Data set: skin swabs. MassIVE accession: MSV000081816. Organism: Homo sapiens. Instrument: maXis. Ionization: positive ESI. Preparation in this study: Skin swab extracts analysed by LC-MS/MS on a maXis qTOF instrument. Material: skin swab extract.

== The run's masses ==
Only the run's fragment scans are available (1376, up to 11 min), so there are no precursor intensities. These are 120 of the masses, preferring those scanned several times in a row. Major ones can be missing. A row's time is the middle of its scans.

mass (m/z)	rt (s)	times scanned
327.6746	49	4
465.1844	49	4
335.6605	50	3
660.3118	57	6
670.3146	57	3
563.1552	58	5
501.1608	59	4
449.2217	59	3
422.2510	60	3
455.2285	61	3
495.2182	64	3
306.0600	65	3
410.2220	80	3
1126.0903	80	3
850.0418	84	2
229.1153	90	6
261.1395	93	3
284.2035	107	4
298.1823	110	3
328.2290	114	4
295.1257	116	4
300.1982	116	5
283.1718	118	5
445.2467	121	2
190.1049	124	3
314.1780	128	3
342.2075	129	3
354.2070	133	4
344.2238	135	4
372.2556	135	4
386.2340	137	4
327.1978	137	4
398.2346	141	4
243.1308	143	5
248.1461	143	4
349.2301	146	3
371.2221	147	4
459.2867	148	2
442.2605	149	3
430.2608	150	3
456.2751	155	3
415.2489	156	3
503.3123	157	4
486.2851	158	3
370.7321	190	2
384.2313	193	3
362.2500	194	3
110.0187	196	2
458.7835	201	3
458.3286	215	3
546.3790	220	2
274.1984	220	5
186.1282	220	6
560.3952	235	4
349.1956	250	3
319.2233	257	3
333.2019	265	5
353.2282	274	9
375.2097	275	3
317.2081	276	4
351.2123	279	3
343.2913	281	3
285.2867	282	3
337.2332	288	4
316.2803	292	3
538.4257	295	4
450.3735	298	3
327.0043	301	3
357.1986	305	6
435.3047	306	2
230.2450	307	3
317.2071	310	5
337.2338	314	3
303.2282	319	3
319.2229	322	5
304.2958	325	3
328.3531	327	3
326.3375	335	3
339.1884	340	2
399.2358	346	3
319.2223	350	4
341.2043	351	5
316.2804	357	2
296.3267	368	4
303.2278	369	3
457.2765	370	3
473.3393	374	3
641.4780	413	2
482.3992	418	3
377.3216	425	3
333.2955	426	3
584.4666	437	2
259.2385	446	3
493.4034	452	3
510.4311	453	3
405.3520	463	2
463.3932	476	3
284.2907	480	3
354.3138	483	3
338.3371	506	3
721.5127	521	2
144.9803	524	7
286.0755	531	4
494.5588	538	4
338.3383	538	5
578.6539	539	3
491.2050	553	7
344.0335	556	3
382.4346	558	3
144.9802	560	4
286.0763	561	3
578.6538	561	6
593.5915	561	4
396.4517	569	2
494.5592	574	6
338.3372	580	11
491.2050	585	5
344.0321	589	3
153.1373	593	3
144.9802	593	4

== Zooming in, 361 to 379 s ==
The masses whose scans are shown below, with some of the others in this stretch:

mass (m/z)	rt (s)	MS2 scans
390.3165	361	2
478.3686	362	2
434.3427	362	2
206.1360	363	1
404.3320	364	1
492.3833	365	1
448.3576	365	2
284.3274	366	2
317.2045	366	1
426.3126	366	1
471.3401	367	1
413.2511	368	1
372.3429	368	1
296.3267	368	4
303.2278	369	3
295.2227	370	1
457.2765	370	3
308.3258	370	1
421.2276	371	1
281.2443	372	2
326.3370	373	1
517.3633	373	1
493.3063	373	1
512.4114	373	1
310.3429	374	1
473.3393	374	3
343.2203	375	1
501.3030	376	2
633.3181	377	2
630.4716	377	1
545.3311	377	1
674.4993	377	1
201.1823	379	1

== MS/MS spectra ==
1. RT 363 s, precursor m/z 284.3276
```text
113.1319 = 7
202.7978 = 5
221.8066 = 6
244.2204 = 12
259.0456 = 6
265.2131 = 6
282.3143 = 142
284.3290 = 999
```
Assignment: Best ion formula, uncertain: C19H42N+. This scan alone may not settle the call.

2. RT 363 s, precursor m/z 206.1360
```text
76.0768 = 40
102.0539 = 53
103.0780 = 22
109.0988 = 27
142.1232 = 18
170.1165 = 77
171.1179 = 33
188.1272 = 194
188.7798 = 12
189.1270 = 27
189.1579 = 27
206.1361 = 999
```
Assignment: Likely Dexpanthenol, CC(C)(CO)C(O)C(=O)NCCCO or a close isomer (C9H19NO4, [M+H]+). (p = 0.72).
Peak assignments:
  206.1361 precursor
  188.1272 C9H18NO3+ (loss of H2O)
  170.1165 C9H16NO2+ (loss of 2 H2O)
  142.1232 C8H16NO+ (loss of CH2O2 + H2O)
  102.0539 C4H8NO2+
  76.0768 C3H10NO+
Ranked candidates for C9H19NO4 [M+H]+:
  0.41 Dexpanthenol, CC(C)(CO)C(O)C(=O)NCCCO
  0.59 other

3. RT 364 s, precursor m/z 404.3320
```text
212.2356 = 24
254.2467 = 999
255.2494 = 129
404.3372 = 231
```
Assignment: Likely formula C22H45NO5 ([M+H]+, ion C22H46NO5+). (p = 0.81).
Peak assignments:
  404.3372 precursor
  254.2467 C16H32NO+
Ranked candidates for C22H45NO5 [M+H]+:
  0.16 CCCCCCCCCCCCN(CCOCCOCCOCCO)C(C)=O (in silico)
  0.84 other

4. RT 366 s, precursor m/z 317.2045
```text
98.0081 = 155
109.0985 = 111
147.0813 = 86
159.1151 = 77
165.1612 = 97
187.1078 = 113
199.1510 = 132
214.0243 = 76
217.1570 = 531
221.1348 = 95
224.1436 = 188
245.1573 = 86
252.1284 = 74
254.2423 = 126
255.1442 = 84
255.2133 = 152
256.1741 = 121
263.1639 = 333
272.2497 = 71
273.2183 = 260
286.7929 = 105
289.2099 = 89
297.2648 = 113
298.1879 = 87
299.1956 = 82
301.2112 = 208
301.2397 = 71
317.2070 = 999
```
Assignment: Best ion formula, uncertain: C18H30NaO3+. Another ion of the same compound would help confirm this.

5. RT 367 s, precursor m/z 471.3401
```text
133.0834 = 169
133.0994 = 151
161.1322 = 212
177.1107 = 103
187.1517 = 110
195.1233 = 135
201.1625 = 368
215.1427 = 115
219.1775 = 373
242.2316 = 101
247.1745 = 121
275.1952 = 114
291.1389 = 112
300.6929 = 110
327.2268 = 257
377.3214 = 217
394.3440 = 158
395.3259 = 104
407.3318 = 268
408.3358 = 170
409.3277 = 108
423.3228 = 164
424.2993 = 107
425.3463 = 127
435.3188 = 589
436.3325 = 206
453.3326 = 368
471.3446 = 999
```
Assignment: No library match. No formula scored well. Mass differences fit H2O to 453.3326, 2 H2O to 435.3188.

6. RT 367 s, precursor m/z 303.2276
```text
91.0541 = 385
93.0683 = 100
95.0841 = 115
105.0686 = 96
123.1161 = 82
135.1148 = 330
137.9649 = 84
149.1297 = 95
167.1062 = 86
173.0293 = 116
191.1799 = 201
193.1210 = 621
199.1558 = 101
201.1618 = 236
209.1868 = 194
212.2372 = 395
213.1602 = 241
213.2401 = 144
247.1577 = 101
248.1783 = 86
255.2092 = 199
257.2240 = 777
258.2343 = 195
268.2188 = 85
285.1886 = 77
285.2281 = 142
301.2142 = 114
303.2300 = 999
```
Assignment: Ion formula C20H31O2+; adduct and structure open. This scan alone may not settle the call. (p = 0.94).
Peak assignments:
  303.2300 precursor
  257.2240 C19H29+ (loss of CH2O2)
  255.2092 C19H27+ (loss of CH4O2)
  201.1618 C15H21+
  193.1210 C12H17O2+
  191.1799 C14H23+
  167.1062 C10H15O2+
  135.1148 C10H15+
  123.1161 C9H15+
  105.0686 C8H9+
  95.0841 C7H11+
  93.0683 C7H9+
  91.0541 C7H7+

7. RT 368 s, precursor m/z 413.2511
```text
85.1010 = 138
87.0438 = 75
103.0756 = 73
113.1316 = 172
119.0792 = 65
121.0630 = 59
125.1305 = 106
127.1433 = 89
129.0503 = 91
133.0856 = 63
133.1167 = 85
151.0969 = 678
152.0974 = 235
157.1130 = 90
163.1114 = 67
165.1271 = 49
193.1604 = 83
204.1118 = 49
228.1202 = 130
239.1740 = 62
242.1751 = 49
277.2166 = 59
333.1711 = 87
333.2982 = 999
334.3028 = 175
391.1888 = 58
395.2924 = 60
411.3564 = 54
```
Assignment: Likely formula C19H40O7S ([M+H]+, ion C19H41O7S+). This scan alone may not settle the call. (p = 0.76).
Peak assignments:
  333.2982 C19H41O4+ (loss of SO3)
  333.1711 C16H29O5S+
  193.1604 C13H21O+
  165.1271 C11H17O+
  163.1114 C11H15O+
  151.0969 C6H15O4+
  133.0856 C6H13O3+
  125.1305 C9H17+
  121.0630 C8H9O+
  113.1316 C8H17+
  103.0756 C5H11O2+
  87.0438 C4H7O2+
  85.1010 C6H13+
Ranked candidates for C19H40O7S [M+H]+:
  0.42 2-[2-(2-tridecoxyethoxy)ethoxy]ethyl hydrogen sulfate, CCCCCCCCCCCCCOCCOCCOCCOS(=O)(=O)O
  0.58 other

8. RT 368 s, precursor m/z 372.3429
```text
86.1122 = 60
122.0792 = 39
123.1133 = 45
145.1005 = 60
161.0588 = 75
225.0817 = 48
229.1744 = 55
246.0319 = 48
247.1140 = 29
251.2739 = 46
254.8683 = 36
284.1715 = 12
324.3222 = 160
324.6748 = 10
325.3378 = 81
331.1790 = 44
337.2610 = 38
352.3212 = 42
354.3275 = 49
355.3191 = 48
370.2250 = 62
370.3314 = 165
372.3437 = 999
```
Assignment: Best ion formula, uncertain: C22H46NO3+. This scan alone may not settle the call.

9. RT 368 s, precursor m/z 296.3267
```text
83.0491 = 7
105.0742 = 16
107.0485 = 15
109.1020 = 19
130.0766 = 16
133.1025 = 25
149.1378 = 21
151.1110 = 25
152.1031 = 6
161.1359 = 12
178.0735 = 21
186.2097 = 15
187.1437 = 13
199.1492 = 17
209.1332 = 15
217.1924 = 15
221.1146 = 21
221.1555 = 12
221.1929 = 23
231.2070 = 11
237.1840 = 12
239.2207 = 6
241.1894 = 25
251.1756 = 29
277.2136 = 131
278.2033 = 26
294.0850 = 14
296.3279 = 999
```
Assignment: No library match. No formula scored well.

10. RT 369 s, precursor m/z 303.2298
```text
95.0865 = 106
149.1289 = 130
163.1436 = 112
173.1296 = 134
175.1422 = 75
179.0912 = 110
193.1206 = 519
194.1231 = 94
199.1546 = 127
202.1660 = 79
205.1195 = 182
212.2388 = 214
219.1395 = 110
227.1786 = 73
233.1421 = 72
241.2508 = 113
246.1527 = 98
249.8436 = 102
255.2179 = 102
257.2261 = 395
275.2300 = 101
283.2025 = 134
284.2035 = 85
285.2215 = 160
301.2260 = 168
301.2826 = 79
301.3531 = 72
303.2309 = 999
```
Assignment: Best ion formula, uncertain: C20H31O2+.

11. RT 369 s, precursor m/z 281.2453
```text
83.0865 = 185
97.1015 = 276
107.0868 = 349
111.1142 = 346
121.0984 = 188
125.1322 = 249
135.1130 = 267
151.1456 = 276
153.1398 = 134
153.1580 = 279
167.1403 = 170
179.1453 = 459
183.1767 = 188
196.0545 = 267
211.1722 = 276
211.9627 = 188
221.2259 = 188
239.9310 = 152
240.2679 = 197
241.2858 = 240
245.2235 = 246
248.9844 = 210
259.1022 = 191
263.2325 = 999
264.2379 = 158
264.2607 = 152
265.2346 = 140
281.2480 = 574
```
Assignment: Best ion formula, uncertain: C18H33O2+. Some main peaks are unassigned, so the spectrum may be mixed.

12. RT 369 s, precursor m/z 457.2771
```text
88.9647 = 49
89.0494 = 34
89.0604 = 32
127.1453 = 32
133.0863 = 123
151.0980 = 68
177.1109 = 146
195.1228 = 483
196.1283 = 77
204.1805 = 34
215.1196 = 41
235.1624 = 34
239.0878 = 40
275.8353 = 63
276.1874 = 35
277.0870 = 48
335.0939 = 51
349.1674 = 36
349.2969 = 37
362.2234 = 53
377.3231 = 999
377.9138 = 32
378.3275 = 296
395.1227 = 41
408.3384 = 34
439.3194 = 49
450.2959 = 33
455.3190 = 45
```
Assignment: Likely formula C21H44O8S ([M+H]+, ion C21H45O8S+). This scan alone may not settle the call. (p = 0.79).
Peak assignments:
  377.3231 C21H45O5+ (loss of SO3)
  195.1228 C8H19O5+
  177.1109 C8H17O4+
  151.0980 C6H15O4+
  133.0863 C6H13O3+
Ranked candidates for C21H44O8S [M+H]+:
  0.45 CCCCCCCCCCCCCOCCOCCOCCOCCOS(=O)(=O)O
  0.55 other

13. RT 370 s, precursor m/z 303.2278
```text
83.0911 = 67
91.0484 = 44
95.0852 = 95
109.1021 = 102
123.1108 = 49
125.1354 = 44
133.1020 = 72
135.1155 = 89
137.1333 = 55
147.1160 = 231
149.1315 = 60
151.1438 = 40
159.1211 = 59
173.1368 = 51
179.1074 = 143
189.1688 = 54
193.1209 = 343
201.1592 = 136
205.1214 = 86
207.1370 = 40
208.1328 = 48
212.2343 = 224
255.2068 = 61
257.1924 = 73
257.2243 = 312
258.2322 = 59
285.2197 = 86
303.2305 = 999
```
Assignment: Best ion formula, uncertain: C20H31O2+. This scan alone may not settle the call. (p = 0.79).
Peak assignments:
  303.2305 precursor
  285.2197 C20H29O+ (loss of H2O)
  257.2243 C19H29+ (loss of CH2O2)
  257.1924 C18H25O+ (loss of C2H6O)
  207.1370 C13H19O2+ (loss of C7H12)
  205.1214 C13H17O2+ (loss of C7H14)
  193.1209 C12H17O2+
  179.1074 C11H15O2+
  149.1315 C11H17+
  147.1160 C11H15+
  137.1333 C10H17+
  135.1155 C10H15+
  133.1020 C10H13+
  109.1021 C8H13+
  95.0852 C7H11+

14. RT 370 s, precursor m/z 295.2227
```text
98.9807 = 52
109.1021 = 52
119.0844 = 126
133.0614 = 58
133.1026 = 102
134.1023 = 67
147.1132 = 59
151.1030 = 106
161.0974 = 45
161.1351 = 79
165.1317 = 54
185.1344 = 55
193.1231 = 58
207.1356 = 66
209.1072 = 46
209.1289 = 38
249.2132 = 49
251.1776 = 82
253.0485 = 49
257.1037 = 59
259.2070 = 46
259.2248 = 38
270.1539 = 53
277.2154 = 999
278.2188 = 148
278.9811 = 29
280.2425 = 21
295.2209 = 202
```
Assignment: Ion formula C18H31O3+; adduct and structure open. This scan alone may not settle the call. (p = 0.96).
Peak assignments:
  277.2154 C18H29O2+ (loss of H2O)
  259.2070 C18H27O+ (loss of 2 H2O)
  207.1356 C13H19O2+ (loss of C5H12O)
  193.1231 C12H17O2+
  161.0974 C11H13O+
  133.1026 C10H13+
  119.0844 C9H11+
  109.1021 C8H13+

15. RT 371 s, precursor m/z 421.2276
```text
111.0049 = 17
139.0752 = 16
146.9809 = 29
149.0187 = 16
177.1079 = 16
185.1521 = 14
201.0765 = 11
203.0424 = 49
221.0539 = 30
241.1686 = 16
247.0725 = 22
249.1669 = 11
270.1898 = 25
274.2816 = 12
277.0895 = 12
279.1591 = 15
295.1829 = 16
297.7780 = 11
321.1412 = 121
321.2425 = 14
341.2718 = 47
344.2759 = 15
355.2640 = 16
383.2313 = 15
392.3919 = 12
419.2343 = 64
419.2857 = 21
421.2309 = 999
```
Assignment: Tentatively Tri(butoxyethyl)phosphate, CCCCOCCOP(=O)(OCCOCCCC)OCCOCCCC (C18H39O7P, [M+Na]+). (p = 0.56).
Peak assignments:
  421.2309 precursor
  321.1412 C12H27NaO6P+
  247.0725 C8H17NaO5P+
  221.0539 C6H15NaO5P+
  203.0424 C6H13NaO4P+
  185.1521 C11H21O2+
  146.9809 C2H5NaO4P+
  139.0752 C8H11O2+
Ranked candidates for C18H39O7P [M+Na]+:
  0.56 Tri(butoxyethyl)phosphate, CCCCOCCOP(=O)(OCCOCCCC)OCCOCCCC
  0.44 other

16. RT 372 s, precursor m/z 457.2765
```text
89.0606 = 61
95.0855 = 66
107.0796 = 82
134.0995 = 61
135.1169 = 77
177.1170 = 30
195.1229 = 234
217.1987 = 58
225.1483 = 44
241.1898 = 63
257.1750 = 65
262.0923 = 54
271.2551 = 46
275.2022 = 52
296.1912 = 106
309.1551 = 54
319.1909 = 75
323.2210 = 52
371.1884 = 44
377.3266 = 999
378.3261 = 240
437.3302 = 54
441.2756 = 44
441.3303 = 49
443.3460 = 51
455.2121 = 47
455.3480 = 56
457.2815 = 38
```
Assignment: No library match. No formula scored well. Fragments with one fitting formula: 107.0796 C3H11N2O2+, 89.0606 C4H9O2+.

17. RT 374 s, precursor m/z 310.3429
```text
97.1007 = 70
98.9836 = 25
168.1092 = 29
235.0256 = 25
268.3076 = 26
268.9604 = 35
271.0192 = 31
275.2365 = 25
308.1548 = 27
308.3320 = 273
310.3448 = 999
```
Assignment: Best ion formula, uncertain: C21H44N+. This scan alone may not settle the call.

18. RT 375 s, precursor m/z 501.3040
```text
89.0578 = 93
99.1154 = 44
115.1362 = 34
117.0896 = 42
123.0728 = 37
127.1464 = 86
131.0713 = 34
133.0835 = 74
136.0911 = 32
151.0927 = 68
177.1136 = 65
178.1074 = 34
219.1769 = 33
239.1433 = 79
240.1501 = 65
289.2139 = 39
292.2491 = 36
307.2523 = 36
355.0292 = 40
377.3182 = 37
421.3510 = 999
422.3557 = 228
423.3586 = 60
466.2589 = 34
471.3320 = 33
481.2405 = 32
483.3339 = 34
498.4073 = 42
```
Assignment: Likely formula C23H48O9S ([M+H]+, ion C23H49O9S+). This scan alone may not settle the call. (p = 0.70).
Peak assignments:
  421.3510 C23H49O6+ (loss of SO3)
  177.1136 C8H17O4+
  127.1464 C9H19+
  117.0896 C6H13O2+
  99.1154 C7H15+
  89.0578 C4H9O2+
Ranked candidates for C23H48O9S [M+H]+:
  0.39 CCCCCCCCCCCCCOCCOCCOCCOCCOCCOS(=O)(=O)O
  0.61 other

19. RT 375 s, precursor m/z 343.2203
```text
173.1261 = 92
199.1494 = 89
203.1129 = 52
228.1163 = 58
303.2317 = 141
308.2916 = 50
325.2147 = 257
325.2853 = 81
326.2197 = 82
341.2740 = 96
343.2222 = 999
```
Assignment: Best ion formula, uncertain: C20H32NaO3+. This scan alone may not settle the call.

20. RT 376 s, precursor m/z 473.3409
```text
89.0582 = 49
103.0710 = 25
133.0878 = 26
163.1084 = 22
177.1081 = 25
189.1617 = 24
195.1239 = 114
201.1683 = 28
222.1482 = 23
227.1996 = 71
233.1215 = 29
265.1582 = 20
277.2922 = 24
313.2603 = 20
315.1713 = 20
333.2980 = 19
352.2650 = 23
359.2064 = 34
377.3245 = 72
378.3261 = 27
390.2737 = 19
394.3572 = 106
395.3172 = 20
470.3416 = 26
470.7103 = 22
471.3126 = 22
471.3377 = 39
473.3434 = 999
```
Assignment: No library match. No formula scored well. Fragments with one fitting formula: 89.0582 C4H9O2+. Often a marker: 89.0582 (polyethylene glycol unit); isomers are possible.

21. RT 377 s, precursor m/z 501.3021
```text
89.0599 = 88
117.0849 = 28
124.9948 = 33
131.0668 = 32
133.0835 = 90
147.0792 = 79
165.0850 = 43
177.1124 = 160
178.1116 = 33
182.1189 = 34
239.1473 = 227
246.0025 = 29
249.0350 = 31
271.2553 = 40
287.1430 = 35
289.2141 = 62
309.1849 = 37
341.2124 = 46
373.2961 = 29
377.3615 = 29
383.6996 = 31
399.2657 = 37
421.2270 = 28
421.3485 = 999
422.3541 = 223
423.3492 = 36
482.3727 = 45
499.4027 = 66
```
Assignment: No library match. No formula scored well. Mass differences fit SO3 to 421.3485. Fragments with one fitting formula: 89.0599 C4H9O2+.

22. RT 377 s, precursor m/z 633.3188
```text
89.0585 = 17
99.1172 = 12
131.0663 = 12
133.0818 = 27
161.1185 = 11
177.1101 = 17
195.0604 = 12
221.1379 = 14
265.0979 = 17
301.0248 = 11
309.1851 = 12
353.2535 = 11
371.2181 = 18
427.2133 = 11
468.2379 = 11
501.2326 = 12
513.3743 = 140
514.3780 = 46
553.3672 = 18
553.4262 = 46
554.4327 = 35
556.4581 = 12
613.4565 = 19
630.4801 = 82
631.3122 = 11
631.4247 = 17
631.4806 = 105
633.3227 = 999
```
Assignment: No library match. No formula scored well. Fragments with one fitting formula: 99.1172 C7H15+, 89.0585 C4H9O2+.

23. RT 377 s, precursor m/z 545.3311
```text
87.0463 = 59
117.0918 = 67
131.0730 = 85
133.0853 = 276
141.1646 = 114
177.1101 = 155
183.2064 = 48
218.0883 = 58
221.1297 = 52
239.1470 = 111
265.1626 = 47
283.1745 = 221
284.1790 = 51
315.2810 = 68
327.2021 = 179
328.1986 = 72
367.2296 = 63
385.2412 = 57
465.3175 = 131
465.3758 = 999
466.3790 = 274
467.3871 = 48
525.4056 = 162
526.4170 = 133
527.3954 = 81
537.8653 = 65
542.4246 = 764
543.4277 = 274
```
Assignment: [M+H]+ of C25H52O10S; a weak lead is CCCCCCCCCCCCCOCCOCCOCCOCCOCCOCCOS(=O)(=O)O or something close to it. This scan alone may not settle the call. (p = 0.57).
Peak assignments:
  465.3758 C25H53O7+ (loss of SO3)
  385.2412 C17H37O9+
  367.2296 C17H35O8+
  327.2021 C14H31O8+
  221.1297 C17H17+
  177.1101 C8H17O4+
  141.1646 C10H21+
  133.0853 C6H13O3+
  117.0918 C6H13O2+

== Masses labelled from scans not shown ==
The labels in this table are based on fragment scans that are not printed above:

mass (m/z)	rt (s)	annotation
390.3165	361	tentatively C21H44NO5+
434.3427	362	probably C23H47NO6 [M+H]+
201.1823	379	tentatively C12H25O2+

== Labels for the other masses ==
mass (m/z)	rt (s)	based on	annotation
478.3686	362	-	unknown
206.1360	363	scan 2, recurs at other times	likely Dexpanthenol or an isomer, C9H19NO4 [M+H]+ (perhaps background, or a peak's tail)
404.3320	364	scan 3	probably C22H45NO5 [M+H]+
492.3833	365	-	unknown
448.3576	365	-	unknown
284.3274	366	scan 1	tentatively C19H42N+
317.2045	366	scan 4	tentatively C18H30NaO3+
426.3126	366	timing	probably [M+Na]+ of the molecule that gives 404.3320 (C22H45NO5)
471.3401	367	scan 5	unknown
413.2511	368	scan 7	probably C19H40O7S [M+H]+
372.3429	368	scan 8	tentatively C22H46NO3+
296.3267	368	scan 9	unknown
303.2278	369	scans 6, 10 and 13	probably C20H31O2+
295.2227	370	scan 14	probably C18H31O3+
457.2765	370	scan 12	probably C21H44O8S [M+H]+
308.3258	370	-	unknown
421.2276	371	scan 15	tentatively Tri(butoxyethyl)phosphate, C18H39O7P [M+Na]+, usually a lab contaminant
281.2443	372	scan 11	tentatively C18H33O2+ (the spectrum may be mixed)
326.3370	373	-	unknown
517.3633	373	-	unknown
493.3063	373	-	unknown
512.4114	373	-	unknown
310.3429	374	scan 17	tentatively C21H44N+
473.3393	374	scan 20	unknown
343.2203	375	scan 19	tentatively C20H32NaO3+
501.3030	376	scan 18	probably C23H48O9S [M+H]+
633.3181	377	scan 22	unknown
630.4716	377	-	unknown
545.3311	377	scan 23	tentatively CCCCCCCCCCCCCOCCOCCOCCOCCOCCOCCOS(=O)(=O)O or an isomer, C25H52O10S [M+H]+, usually a lab contaminant
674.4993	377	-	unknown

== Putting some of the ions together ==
- At 364 s, 2 masses probably come from one molecule, C22H45NO5: 404.3320 [M+H]+ and 426.3126 [M+Na]+.